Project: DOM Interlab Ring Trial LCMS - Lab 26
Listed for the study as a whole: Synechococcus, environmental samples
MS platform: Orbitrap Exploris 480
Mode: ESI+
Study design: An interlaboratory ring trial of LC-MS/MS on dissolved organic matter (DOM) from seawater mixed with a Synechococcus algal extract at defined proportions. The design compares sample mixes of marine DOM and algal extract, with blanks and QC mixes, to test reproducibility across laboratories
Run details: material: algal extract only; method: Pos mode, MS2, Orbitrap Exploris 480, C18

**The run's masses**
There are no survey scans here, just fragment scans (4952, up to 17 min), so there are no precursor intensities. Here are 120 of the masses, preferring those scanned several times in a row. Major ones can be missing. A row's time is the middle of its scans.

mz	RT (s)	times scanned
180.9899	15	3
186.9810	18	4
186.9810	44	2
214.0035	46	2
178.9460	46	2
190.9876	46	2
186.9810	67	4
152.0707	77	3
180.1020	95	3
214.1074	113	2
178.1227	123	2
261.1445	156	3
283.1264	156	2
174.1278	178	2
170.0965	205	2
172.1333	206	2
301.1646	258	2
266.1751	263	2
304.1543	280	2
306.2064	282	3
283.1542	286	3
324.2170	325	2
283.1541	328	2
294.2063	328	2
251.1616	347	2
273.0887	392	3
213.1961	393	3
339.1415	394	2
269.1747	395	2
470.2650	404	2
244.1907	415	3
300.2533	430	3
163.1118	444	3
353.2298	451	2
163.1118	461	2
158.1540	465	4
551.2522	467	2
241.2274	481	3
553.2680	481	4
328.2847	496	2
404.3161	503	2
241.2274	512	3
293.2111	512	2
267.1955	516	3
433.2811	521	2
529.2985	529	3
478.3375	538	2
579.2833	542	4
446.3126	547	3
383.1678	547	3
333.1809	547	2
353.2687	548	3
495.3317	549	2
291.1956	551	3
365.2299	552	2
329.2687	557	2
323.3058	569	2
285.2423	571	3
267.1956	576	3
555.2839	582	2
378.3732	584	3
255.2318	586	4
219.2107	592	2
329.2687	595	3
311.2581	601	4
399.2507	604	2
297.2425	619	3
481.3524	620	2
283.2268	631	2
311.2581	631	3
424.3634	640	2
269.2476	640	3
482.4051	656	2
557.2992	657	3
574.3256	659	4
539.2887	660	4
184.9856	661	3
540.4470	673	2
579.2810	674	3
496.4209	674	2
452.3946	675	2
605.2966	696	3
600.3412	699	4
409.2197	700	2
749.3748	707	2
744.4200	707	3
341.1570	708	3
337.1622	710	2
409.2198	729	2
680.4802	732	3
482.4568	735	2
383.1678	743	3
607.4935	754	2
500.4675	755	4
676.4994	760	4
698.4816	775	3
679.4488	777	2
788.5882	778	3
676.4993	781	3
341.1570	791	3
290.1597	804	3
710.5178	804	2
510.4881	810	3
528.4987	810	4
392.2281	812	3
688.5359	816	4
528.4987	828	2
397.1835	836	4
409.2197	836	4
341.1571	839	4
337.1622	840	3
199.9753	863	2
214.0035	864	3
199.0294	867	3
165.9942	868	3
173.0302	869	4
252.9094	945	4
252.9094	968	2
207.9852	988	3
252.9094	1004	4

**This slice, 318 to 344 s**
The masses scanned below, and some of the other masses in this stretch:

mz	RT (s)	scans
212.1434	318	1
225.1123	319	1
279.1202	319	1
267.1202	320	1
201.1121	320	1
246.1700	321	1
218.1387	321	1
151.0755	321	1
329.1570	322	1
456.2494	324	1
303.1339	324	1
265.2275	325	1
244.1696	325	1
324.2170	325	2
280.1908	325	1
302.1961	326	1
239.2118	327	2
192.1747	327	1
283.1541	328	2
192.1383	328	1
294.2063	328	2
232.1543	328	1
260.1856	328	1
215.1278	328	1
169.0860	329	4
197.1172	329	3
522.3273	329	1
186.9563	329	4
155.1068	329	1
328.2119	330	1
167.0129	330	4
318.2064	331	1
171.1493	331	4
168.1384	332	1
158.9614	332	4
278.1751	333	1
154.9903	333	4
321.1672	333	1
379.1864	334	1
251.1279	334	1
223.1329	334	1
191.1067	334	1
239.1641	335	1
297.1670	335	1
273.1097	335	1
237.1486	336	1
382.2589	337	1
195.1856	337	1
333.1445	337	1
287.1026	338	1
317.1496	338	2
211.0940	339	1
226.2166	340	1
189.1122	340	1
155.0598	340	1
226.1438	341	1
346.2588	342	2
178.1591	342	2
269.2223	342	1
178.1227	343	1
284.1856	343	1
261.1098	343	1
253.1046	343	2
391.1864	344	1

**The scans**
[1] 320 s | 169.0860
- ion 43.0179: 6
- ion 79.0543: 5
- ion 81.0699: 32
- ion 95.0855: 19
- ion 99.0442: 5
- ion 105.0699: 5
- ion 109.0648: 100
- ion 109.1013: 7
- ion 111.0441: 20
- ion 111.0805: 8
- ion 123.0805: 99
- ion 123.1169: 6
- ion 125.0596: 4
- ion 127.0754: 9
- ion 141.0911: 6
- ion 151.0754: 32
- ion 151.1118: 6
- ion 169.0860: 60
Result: Composition C9H13O3+; not identified further. Confidence 1.00.
Peak assignments: 43.0179 C2H3O+ (C7H10O2 lost); 79.0543 C6H7+ (C3H6O3 lost); 81.0699 C6H9+ (C3H4O3 lost); 95.0855 C7H11+ (C2H2O3 lost); 99.0442 C5H7O2+ (C4H6O lost); 105.0699 C8H9+ (CH2O2 + H2O lost); 109.0648 C7H9O+ (C2H4O2 lost); 111.0441 C6H7O2+ (C3H6O lost); 111.0805 C7H11O+ (C2H2O2 lost); 123.0805 C8H11O+ (CH2O2 lost); 127.0754 C7H11O2+ (C2H2O lost); 141.0911 C8H13O2+ (CO lost); 151.0754 C9H11O2+ (H2O lost); 169.0860 precursor

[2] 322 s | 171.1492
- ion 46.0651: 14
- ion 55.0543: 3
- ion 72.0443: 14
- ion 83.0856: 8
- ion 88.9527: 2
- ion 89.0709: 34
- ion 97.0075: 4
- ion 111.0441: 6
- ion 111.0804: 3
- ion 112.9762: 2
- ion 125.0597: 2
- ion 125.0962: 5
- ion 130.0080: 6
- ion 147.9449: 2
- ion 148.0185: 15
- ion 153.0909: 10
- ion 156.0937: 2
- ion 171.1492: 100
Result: Likely formula C9H18N2O ([M+H]+, ion C9H19N2O+). Confidence 0.97.
Ranked candidates for C9H18N2O [M+H]+: 3-Cyclohexyl-1,1-dimethylurea, CN(C)C(=O)NC1CCCCC1 (44%); none of these (56%)
Peak assignments: 46.0651 C2H8N+ (C7H11NO lost); 55.0543 C4H7+ (C5H12N2O lost); 72.0443 C3H6NO+ (C6H13N lost); 83.0856 C6H11+ (C3H8N2O lost); 89.0709 C3H9N2O+ (C6H10 lost); 111.0804 C7H11O+ (C2H8N2 lost); 125.0962 C8H13O+ (CH6N2 lost); 171.1492 precursor

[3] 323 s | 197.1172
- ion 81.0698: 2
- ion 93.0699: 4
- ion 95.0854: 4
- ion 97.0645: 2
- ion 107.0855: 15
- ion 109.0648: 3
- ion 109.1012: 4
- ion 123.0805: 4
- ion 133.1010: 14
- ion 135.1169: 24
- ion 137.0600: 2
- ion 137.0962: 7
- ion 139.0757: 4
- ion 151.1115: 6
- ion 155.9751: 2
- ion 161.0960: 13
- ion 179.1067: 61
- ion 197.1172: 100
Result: [M+H]+, C11H16O3, CC1(C)CC(O)CC2(C)OC(=O)C=C12, Loliolide [level 2]. Compound class: Organoheterocyclic compounds > Benzofurans.
Peak assignments: 81.0698 C6H9+ (C5H8O3 lost); 93.0699 C7H9+ (C4H8O3 lost); 95.0854 C7H11+ (C4H6O3 lost); 107.0855 C8H11+ (C3H6O3 lost); 109.0648 C7H9O+ (C4H8O2 lost); 109.1012 C8H13+ (C3H4O3 lost); 123.0805 C8H11O+ (C3H6O2 lost); 133.1010 C10H13+ (CH2O2 + H2O lost); 135.1169 C10H15+ (CH2O3 lost); 137.0600 C8H9O2+ (C3H8O lost); 137.0962 C9H13O+ (C2H4O2 lost); 151.1115 C10H15O+ (CH2O2 lost); 161.0960 C11H13O+ (2 H2O lost); 179.1067 C11H15O2+ (H2O lost); 197.1172 precursor

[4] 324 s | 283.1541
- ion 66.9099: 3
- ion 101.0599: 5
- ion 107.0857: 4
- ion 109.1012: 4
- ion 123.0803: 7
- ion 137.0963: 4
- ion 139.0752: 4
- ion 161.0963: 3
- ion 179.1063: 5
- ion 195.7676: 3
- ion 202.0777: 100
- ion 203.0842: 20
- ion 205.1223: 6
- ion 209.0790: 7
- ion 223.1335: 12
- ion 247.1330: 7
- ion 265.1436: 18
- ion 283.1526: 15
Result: Mass differences fit H2O to 265.1436, C2H4O2 to 223.1335. By mass alone: 123.0803 C8H11O+, 101.0599 C5H9O2+. No confident formula. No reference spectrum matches.

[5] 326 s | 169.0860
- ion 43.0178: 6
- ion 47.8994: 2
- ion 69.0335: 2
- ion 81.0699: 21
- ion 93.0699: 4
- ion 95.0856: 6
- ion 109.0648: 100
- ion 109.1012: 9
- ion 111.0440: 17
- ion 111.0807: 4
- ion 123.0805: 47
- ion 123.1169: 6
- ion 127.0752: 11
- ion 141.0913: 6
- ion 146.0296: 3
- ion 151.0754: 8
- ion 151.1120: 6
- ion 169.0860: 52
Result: Likely formula C9H12O3 ([M+H]+, ion C9H13O3+). Confidence 0.82.
Ranked candidates for C9H12O3 [M+H]+: 3-methyl-2-(3-oxobutyl)-2H-furan-5-one, CC(=O)CCC1OC(=O)C=C1C (27%); 3,5-dimethyl-5-(2-oxopropyl)furan-2-one, CC(=O)CC1(C)C=C(C)C(=O)O1 (14%); CC(=O)CCC1=C(C)COC1=O (in silico) (5%); none of these (54%)
Peak assignments: 43.0178 C2H3O+ (C7H10O2 lost); 81.0699 C6H9+ (C3H4O3 lost); 93.0699 C7H9+ (C2H4O3 lost); 95.0856 C7H11+ (C2H2O3 lost); 109.0648 C7H9O+ (C2H4O2 lost); 111.0440 C6H7O2+ (C3H6O lost); 111.0807 C7H11O+ (C2H2O2 lost); 123.0805 C8H11O+ (CH2O2 lost); 127.0752 C7H11O2+ (C2H2O lost); 141.0913 C8H13O2+ (CO lost); 151.0754 C9H11O2+ (H2O lost); 169.0860 precursor

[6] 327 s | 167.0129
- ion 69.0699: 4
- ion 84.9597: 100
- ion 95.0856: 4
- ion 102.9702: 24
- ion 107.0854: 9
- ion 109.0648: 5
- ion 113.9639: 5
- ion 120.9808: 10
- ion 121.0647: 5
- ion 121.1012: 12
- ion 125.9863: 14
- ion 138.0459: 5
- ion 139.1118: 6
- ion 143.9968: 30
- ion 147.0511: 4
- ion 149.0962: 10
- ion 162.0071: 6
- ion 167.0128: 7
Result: Likely inorganic or metal-containing ion. Confidence 0.80.

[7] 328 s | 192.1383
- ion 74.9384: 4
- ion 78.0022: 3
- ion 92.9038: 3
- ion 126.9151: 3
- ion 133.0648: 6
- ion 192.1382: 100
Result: Composition C12H18NO+; not identified further.

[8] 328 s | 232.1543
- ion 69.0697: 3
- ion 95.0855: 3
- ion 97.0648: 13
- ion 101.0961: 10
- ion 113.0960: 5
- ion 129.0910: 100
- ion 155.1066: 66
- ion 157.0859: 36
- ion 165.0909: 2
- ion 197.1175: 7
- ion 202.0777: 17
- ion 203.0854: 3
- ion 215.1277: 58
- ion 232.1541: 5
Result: Composition C11H22NO4+; not identified further. Confidence 1.00.
Peak assignments: 97.0648 C6H9O+ (C5H13NO3 lost); 101.0961 C6H13O+ (C5H9NO3 lost); 113.0960 C7H13O+ (C4H9NO3 lost); 129.0910 C7H13O2+ (C4H9NO2 lost); 155.1066 C9H15O2+ (C2H7NO2 lost); 157.0859 C8H13O3+ (C3H9NO lost); 197.1175 C11H17O3+ (H2O + NH3 lost); 215.1277 C11H19O4+ (NH3 lost); 232.1541 precursor

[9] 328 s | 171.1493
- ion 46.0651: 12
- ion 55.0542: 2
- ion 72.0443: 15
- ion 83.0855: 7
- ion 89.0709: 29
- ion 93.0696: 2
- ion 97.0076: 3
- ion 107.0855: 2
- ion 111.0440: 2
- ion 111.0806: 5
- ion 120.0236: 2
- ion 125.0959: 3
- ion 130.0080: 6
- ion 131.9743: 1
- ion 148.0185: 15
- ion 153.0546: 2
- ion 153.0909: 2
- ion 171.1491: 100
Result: Likely formula C9H18N2O ([M+H]+, ion C9H19N2O+). Confidence 0.97.
Ranked candidates for C9H18N2O [M+H]+: 3-Cyclohexyl-1,1-dimethylurea, CN(C)C(=O)NC1CCCCC1 (44%); none of these (56%)
Peak assignments: 46.0651 C2H8N+ (C7H11NO lost); 55.0542 C4H7+ (C5H12N2O lost); 72.0443 C3H6NO+ (C6H13N lost); 83.0855 C6H11+ (C3H8N2O lost); 89.0709 C3H9N2O+ (C6H10 lost); 93.0696 C7H9+; 107.0855 C8H11+; 111.0806 C7H11O+ (C2H8N2 lost); 125.0959 C8H13O+ (CH6N2 lost); 171.1491 precursor

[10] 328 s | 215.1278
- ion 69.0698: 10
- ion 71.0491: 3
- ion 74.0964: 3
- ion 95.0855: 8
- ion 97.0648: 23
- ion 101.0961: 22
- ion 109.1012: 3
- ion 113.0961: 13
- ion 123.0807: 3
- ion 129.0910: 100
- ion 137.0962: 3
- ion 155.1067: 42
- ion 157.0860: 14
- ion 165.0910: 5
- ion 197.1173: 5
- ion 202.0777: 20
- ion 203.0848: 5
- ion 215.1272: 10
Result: Composition C11H19O4+; not identified further. Confidence 0.99.
Peak assignments: 69.0698 C5H9+ (C6H10O4 lost); 95.0855 C7H11+ (C4H8O4 lost); 97.0648 C6H9O+ (C5H10O3 lost); 101.0961 C6H13O+ (C5H6O3 lost); 113.0961 C7H13O+ (C4H6O3 lost); 129.0910 C7H13O2+ (C4H6O2 lost); 155.1067 C9H15O2+ (C2H4O2 lost); 157.0860 C8H13O3+ (C3H6O lost); 165.0910 C10H13O2+; 197.1173 C11H17O3+ (H2O lost); 215.1272 precursor

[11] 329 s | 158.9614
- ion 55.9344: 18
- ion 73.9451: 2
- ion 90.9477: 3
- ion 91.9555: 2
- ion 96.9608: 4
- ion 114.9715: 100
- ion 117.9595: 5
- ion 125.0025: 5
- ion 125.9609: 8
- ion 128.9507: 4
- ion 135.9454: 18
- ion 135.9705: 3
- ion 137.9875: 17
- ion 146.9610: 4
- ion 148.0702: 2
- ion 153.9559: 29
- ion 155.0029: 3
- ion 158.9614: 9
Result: Likely salt cluster ion. Confidence 0.80.

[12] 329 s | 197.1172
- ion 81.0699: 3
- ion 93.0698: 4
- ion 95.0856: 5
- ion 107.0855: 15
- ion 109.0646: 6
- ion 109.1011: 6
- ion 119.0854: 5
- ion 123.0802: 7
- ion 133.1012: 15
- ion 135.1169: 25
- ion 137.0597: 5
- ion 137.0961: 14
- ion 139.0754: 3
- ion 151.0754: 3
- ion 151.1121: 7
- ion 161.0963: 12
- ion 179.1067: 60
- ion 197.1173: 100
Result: Loliolide, C11H16O3, [M+H]+, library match (level 2). SMILES CC1(C)CC(O)CC2(C)OC(=O)C=C12. Compound class: Benzofurans.
Peak assignments: 81.0699 C6H9+ (C5H8O3 lost); 93.0698 C7H9+ (C4H8O3 lost); 95.0856 C7H11+ (C4H6O3 lost); 107.0855 C8H11+ (C3H6O3 lost); 109.0646 C7H9O+ (C4H8O2 lost); 109.1011 C8H13+ (C3H4O3 lost); 119.0854 C9H11+ (C2H6O3 lost); 123.0802 C8H11O+ (C3H6O2 lost); 133.1012 C10H13+ (CH2O2 + H2O lost); 135.1169 C10H15+ (CH2O3 lost); 137.0597 C8H9O2+ (C3H8O lost); 137.0961 C9H13O+ (C2H4O2 lost); 151.0754 C9H11O2+ (C2H6O lost); 151.1121 C10H15O+ (CH2O2 lost); 161.0963 C11H13O+ (2 H2O lost); 179.1067 C11H15O2+ (H2O lost); 197.1173 precursor

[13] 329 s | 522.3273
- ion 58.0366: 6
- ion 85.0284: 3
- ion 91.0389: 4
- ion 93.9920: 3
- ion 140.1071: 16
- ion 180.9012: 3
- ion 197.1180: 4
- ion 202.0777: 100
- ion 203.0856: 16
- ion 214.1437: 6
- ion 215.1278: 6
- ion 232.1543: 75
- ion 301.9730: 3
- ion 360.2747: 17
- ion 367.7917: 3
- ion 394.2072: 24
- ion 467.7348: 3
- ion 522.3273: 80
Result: Mass differences fit C6H10O5 to 360.2747. By mass alone: 140.1071 C8H14NO+. No confident formula. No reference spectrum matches.

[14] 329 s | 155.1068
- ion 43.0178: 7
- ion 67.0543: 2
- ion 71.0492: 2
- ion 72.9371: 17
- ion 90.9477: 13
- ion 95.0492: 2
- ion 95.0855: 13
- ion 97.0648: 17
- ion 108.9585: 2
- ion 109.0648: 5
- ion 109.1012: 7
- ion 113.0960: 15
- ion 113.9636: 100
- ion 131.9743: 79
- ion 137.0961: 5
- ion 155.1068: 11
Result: Likely formula C9H14O2 ([M+H]+, ion C9H15O2+). Some main peaks are unassigned, so the spectrum may be mixed.

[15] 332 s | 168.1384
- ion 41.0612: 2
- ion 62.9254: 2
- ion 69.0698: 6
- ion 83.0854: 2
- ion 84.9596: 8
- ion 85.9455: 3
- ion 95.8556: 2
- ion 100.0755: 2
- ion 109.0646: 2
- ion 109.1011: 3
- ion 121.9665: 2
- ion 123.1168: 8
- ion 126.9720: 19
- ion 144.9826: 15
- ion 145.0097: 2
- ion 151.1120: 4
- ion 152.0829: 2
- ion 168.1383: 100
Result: Best ion formula, uncertain: C10H18NO+.

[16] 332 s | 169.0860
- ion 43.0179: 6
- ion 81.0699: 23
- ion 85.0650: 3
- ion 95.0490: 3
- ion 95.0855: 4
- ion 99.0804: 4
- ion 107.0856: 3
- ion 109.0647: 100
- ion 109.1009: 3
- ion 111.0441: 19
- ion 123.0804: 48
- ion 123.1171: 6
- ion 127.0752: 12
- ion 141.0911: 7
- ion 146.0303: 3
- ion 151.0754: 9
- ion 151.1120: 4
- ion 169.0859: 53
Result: Likely formula C9H12O3 ([M+H]+, ion C9H13O3+). Confidence 0.83.
Ranked candidates for C9H12O3 [M+H]+: 3-methyl-2-(3-oxobutyl)-2H-furan-5-one, CC(=O)CCC1OC(=O)C=C1C (27%); 3,5-dimethyl-5-(2-oxopropyl)furan-2-one, CC(=O)CC1(C)C=C(C)C(=O)O1 (14%); CC(=O)CCC1=C(C)COC1=O (in silico) (5%); none of these (54%)
Peak assignments: 43.0179 C2H3O+ (C7H10O2 lost); 81.0699 C6H9+ (C3H4O3 lost); 95.0855 C7H11+ (C2H2O3 lost); 109.0647 C7H9O+ (C2H4O2 lost); 111.0441 C6H7O2+ (C3H6O lost); 123.0804 C8H11O+ (CH2O2 lost); 127.0752 C7H11O2+ (C2H2O lost); 141.0911 C8H13O2+ (CO lost); 151.0754 C9H11O2+ (H2O lost); 169.0859 precursor

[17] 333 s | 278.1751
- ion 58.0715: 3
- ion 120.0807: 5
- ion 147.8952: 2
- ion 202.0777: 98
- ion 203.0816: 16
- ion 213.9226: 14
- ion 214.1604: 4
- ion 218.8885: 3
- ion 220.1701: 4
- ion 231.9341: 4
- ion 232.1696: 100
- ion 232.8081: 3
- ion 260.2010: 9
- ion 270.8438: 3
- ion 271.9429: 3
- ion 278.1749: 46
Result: Composition C16H24NO3+; not identified further. Another ion of the same compound would help confirm this.

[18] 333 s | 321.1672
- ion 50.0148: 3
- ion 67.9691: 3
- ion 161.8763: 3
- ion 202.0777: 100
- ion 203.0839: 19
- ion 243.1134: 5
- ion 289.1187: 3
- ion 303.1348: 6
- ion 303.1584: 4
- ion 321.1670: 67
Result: Candidate ion formulas, none certain: C22H25S+, score 0.17. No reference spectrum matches.

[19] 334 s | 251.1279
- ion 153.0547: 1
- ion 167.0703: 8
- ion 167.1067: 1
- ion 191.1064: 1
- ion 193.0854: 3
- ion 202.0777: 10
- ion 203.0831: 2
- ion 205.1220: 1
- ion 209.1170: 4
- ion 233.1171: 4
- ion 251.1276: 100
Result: Likely formula C14H18O4 ([M+H]+, ion C14H19O4+). Confidence 0.94.
Ranked candidates for C14H18O4 [M+H]+: COc1cc(=O)oc(CCCC=CC(C)=O)c1C (in silico) (8%); 7,8-dimethoxy-3,3-dimethyl-2,4-dihydro-1-benzoxepin-5-one, COc1cc2c(cc1OC)C(=O)CC(C)(C)CO2 (4%); none of these (88%)
Peak assignments: 153.0547 C8H9O3+ (C6H10O lost); 167.0703 C9H11O3+ (C5H8O lost); 167.1067 C10H15O2+ (C4H4O2 lost); 191.1064 C12H15O2+ (C2H4O2 lost); 193.0854 C11H13O3+ (C3H6O lost); 205.1220 C13H17O2+ (CH2O2 lost); 209.1170 C12H17O3+ (C2H2O lost); 233.1171 C14H17O3+ (H2O lost); 251.1276 precursor

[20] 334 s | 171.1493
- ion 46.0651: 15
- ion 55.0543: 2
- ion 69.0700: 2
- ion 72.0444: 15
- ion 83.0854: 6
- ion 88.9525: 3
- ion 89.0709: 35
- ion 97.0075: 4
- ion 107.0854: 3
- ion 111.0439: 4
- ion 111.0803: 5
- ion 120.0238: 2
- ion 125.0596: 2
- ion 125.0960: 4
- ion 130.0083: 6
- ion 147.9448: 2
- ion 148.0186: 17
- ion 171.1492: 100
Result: Likely formula C9H18N2O ([M+H]+, ion C9H19N2O+). Confidence 0.97.
Ranked candidates for C9H18N2O [M+H]+: 3-Cyclohexyl-1,1-dimethylurea, CN(C)C(=O)NC1CCCCC1 (44%); none of these (56%)
Peak assignments: 46.0651 C2H8N+ (C7H11NO lost); 55.0543 C4H7+ (C5H12N2O lost); 69.0700 C5H9+ (C4H10N2O lost); 72.0444 C3H6NO+ (C6H13N lost); 83.0854 C6H11+ (C3H8N2O lost); 89.0709 C3H9N2O+ (C6H10 lost); 107.0854 C8H11+; 111.0803 C7H11O+ (C2H8N2 lost); 125.0960 C8H13O+ (CH6N2 lost); 171.1492 precursor

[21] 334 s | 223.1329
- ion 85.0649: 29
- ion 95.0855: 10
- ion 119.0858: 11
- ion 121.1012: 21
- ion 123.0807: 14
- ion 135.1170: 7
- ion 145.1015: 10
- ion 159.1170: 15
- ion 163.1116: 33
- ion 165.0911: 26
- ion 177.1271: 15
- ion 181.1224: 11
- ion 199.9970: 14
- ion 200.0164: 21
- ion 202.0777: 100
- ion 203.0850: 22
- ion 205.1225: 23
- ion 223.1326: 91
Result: Likely formula C13H18O3 ([M+H]+, ion C13H19O3+). Confidence 0.93.
Peak assignments: 85.0649 C5H9O+ (C8H10O2 lost); 95.0855 C7H11+ (C6H8O3 lost); 119.0858 C9H11+ (C4H8O3 lost); 121.1012 C9H13+ (C4H6O3 lost); 123.0807 C8H11O+ (C5H8O2 lost); 135.1170 C10H15+ (C3H4O3 lost); 145.1015 C11H13+ (C2H6O3 lost); 159.1170 C12H15+ (CH2O2 + H2O lost); 163.1116 C11H15O+ (C2H4O2 lost); 165.0911 C10H13O2+ (C3H6O lost); 177.1271 C12H17O+ (CH2O2 lost); 181.1224 C11H17O2+ (C2H2O lost); 205.1225 C13H17O2+ (H2O lost); 223.1326 precursor

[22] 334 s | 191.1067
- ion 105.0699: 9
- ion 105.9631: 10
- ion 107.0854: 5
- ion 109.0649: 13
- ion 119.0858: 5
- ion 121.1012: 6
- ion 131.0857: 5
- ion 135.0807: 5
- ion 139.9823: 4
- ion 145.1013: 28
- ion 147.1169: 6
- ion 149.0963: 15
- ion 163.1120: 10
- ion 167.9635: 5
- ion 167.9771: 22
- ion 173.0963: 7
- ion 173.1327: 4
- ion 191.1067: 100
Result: Composition C12H15O2+; not identified further. Confidence 0.99.
Peak assignments: 105.0699 C8H9+ (C4H6O2 lost); 107.0854 C8H11+ (C4H4O2 lost); 109.0649 C7H9O+ (C5H6O lost); 119.0858 C9H11+ (C3H4O2 lost); 121.1012 C9H13+ (C3H2O2 lost); 131.0857 C10H11+ (C2H4O2 lost); 135.0807 C9H11O+ (C3H4O lost); 145.1013 C11H13+ (CH2O2 lost); 147.1169 C11H15+ (CO2 lost); 149.0963 C10H13O+ (C2H2O lost); 163.1120 C11H15O+ (CO lost); 173.0963 C12H13O+ (H2O lost); 191.1067 precursor

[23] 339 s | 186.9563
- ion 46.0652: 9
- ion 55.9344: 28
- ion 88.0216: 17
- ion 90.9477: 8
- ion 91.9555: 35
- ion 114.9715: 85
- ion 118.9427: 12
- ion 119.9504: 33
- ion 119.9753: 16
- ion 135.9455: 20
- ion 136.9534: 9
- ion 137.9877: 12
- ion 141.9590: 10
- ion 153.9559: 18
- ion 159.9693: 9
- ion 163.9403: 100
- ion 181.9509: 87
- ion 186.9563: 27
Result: Likely inorganic or metal-containing ion. Confidence 0.80.

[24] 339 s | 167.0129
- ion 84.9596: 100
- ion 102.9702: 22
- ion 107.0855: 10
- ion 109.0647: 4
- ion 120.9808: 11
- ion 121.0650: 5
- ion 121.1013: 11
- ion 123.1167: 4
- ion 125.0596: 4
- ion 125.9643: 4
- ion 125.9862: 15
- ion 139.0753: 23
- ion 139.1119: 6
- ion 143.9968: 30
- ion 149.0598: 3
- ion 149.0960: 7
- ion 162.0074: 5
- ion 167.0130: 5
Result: Likely inorganic or metal-containing ion. Confidence 0.80.

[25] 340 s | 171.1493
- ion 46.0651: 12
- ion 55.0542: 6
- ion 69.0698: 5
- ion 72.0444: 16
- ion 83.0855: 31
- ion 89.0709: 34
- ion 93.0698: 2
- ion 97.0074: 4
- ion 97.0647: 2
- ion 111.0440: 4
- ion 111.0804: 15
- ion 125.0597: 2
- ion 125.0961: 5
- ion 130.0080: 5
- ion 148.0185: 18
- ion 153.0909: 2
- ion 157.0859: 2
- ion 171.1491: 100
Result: Likely formula C9H18N2O ([M+H]+, ion C9H19N2O+). Confidence 0.86.
Ranked candidates for C9H18N2O [M+H]+: 3-Cyclohexyl-1,1-dimethylurea, CN(C)C(=O)NC1CCCCC1 (23%); none of these (77%)
Peak assignments: 46.0651 C2H8N+ (C7H11NO lost); 55.0542 C4H7+ (C5H12N2O lost); 69.0698 C5H9+ (C4H10N2O lost); 72.0444 C3H6NO+ (C6H13N lost); 83.0855 C6H11+ (C3H8N2O lost); 89.0709 C3H9N2O+ (C6H10 lost); 93.0698 C7H9+; 97.0647 C6H9O+ (C3H10N2 lost); 111.0804 C7H11O+ (C2H8N2 lost); 125.0961 C8H13O+ (CH6N2 lost); 171.1491 precursor

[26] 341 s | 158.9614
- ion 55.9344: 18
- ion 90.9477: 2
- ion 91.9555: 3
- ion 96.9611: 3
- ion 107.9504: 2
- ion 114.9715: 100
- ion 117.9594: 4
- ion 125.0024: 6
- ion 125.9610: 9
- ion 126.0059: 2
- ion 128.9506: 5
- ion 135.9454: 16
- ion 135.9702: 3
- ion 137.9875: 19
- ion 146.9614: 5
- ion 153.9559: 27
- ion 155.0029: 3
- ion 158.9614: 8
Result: Likely salt cluster ion. Confidence 0.80.

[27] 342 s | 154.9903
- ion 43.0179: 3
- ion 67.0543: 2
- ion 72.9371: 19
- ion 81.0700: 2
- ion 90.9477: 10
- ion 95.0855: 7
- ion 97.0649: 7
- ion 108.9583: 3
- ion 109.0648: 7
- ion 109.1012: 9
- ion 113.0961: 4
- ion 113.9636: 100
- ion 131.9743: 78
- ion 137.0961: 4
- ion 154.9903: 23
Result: Reads as iron adduct ion (FeC4H7N2O+). Confidence 0.92.

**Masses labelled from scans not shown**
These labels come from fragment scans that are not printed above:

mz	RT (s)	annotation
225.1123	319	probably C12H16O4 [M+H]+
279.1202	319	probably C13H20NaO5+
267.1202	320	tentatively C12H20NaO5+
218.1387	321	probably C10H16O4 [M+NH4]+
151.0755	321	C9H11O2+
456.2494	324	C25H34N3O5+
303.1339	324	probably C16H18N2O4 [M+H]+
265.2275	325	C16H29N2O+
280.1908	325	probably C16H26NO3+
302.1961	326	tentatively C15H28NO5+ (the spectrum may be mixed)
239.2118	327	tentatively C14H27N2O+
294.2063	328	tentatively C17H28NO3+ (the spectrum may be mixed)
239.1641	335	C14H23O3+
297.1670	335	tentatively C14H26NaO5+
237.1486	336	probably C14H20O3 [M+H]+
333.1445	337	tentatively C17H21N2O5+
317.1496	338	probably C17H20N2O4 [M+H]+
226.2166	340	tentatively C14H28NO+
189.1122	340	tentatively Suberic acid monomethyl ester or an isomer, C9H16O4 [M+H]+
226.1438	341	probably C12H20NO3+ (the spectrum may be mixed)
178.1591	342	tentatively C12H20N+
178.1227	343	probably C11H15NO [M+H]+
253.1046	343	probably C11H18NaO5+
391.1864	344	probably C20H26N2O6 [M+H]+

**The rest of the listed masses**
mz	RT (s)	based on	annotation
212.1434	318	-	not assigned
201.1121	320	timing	probably [M+H]+ of the molecule that gives 218.1387 (C10H16O4)
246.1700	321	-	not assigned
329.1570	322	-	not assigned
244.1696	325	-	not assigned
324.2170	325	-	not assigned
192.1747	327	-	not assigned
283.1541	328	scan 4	not assigned
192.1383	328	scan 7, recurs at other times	probably C12H18NO+ (perhaps background, or a peak's tail)
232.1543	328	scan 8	C11H22NO4+
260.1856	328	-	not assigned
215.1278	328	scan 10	C11H19O4+
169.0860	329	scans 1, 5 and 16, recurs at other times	probably C9H12O3 [M+H]+ (perhaps background, or a peak's tail)
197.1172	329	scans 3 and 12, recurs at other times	putatively Loliolide, C11H16O3 [M+H]+ (perhaps background, or a peak's tail)
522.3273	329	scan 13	not assigned
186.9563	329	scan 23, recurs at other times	probably an inorganic or metal-containing ion (perhaps background, or a peak's tail)
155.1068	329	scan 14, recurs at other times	probably C9H14O2 [M+H]+ (the spectrum may be mixed) (perhaps background, or a peak's tail)
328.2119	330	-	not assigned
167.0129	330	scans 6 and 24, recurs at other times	probably an inorganic or metal-containing ion (perhaps background, or a peak's tail)
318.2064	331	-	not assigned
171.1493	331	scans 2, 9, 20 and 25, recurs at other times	probably C9H18N2O [M+H]+ (perhaps background, or a peak's tail)
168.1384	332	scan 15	tentatively C10H18NO+
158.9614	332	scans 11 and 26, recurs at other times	probably a salt cluster ion (perhaps background, or a peak's tail)
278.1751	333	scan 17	probably C16H24NO3+
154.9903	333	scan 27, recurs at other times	probably an iron adduct ion (perhaps background, or a peak's tail)
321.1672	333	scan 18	not assigned
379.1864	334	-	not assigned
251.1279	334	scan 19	probably C14H18O4 [M+H]+
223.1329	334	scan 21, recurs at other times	probably C13H18O3 [M+H]+ (perhaps background, or a peak's tail)
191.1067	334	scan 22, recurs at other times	C12H15O2+ (perhaps background, or a peak's tail)
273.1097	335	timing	probably [M+Na]+ of the molecule that gives 251.1279 (C14H18O4)
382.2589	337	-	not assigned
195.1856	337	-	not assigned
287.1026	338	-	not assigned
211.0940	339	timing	probably [M+Na]+ of the molecule that gives 189.1122 (tentatively Suberic acid monomethyl ester or an isomer)
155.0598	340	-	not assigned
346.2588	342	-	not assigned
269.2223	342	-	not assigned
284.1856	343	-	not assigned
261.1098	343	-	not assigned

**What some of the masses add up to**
- At 321 s, 2 masses probably come from one molecule, C10H16O4: 218.1387 [M+NH4]+ and 201.1121 [M+H]+.
- At 334 s, 2 masses probably come from one molecule, C14H18O4: 251.1279 [M+H]+ and 273.1097 [M+Na]+.
- At 340 s, 2 masses probably come from one molecule, tentatively Suberic acid monomethyl ester or an isomer (C9H16O4): 189.1122 [M+H]+ and 211.0940 [M+Na]+.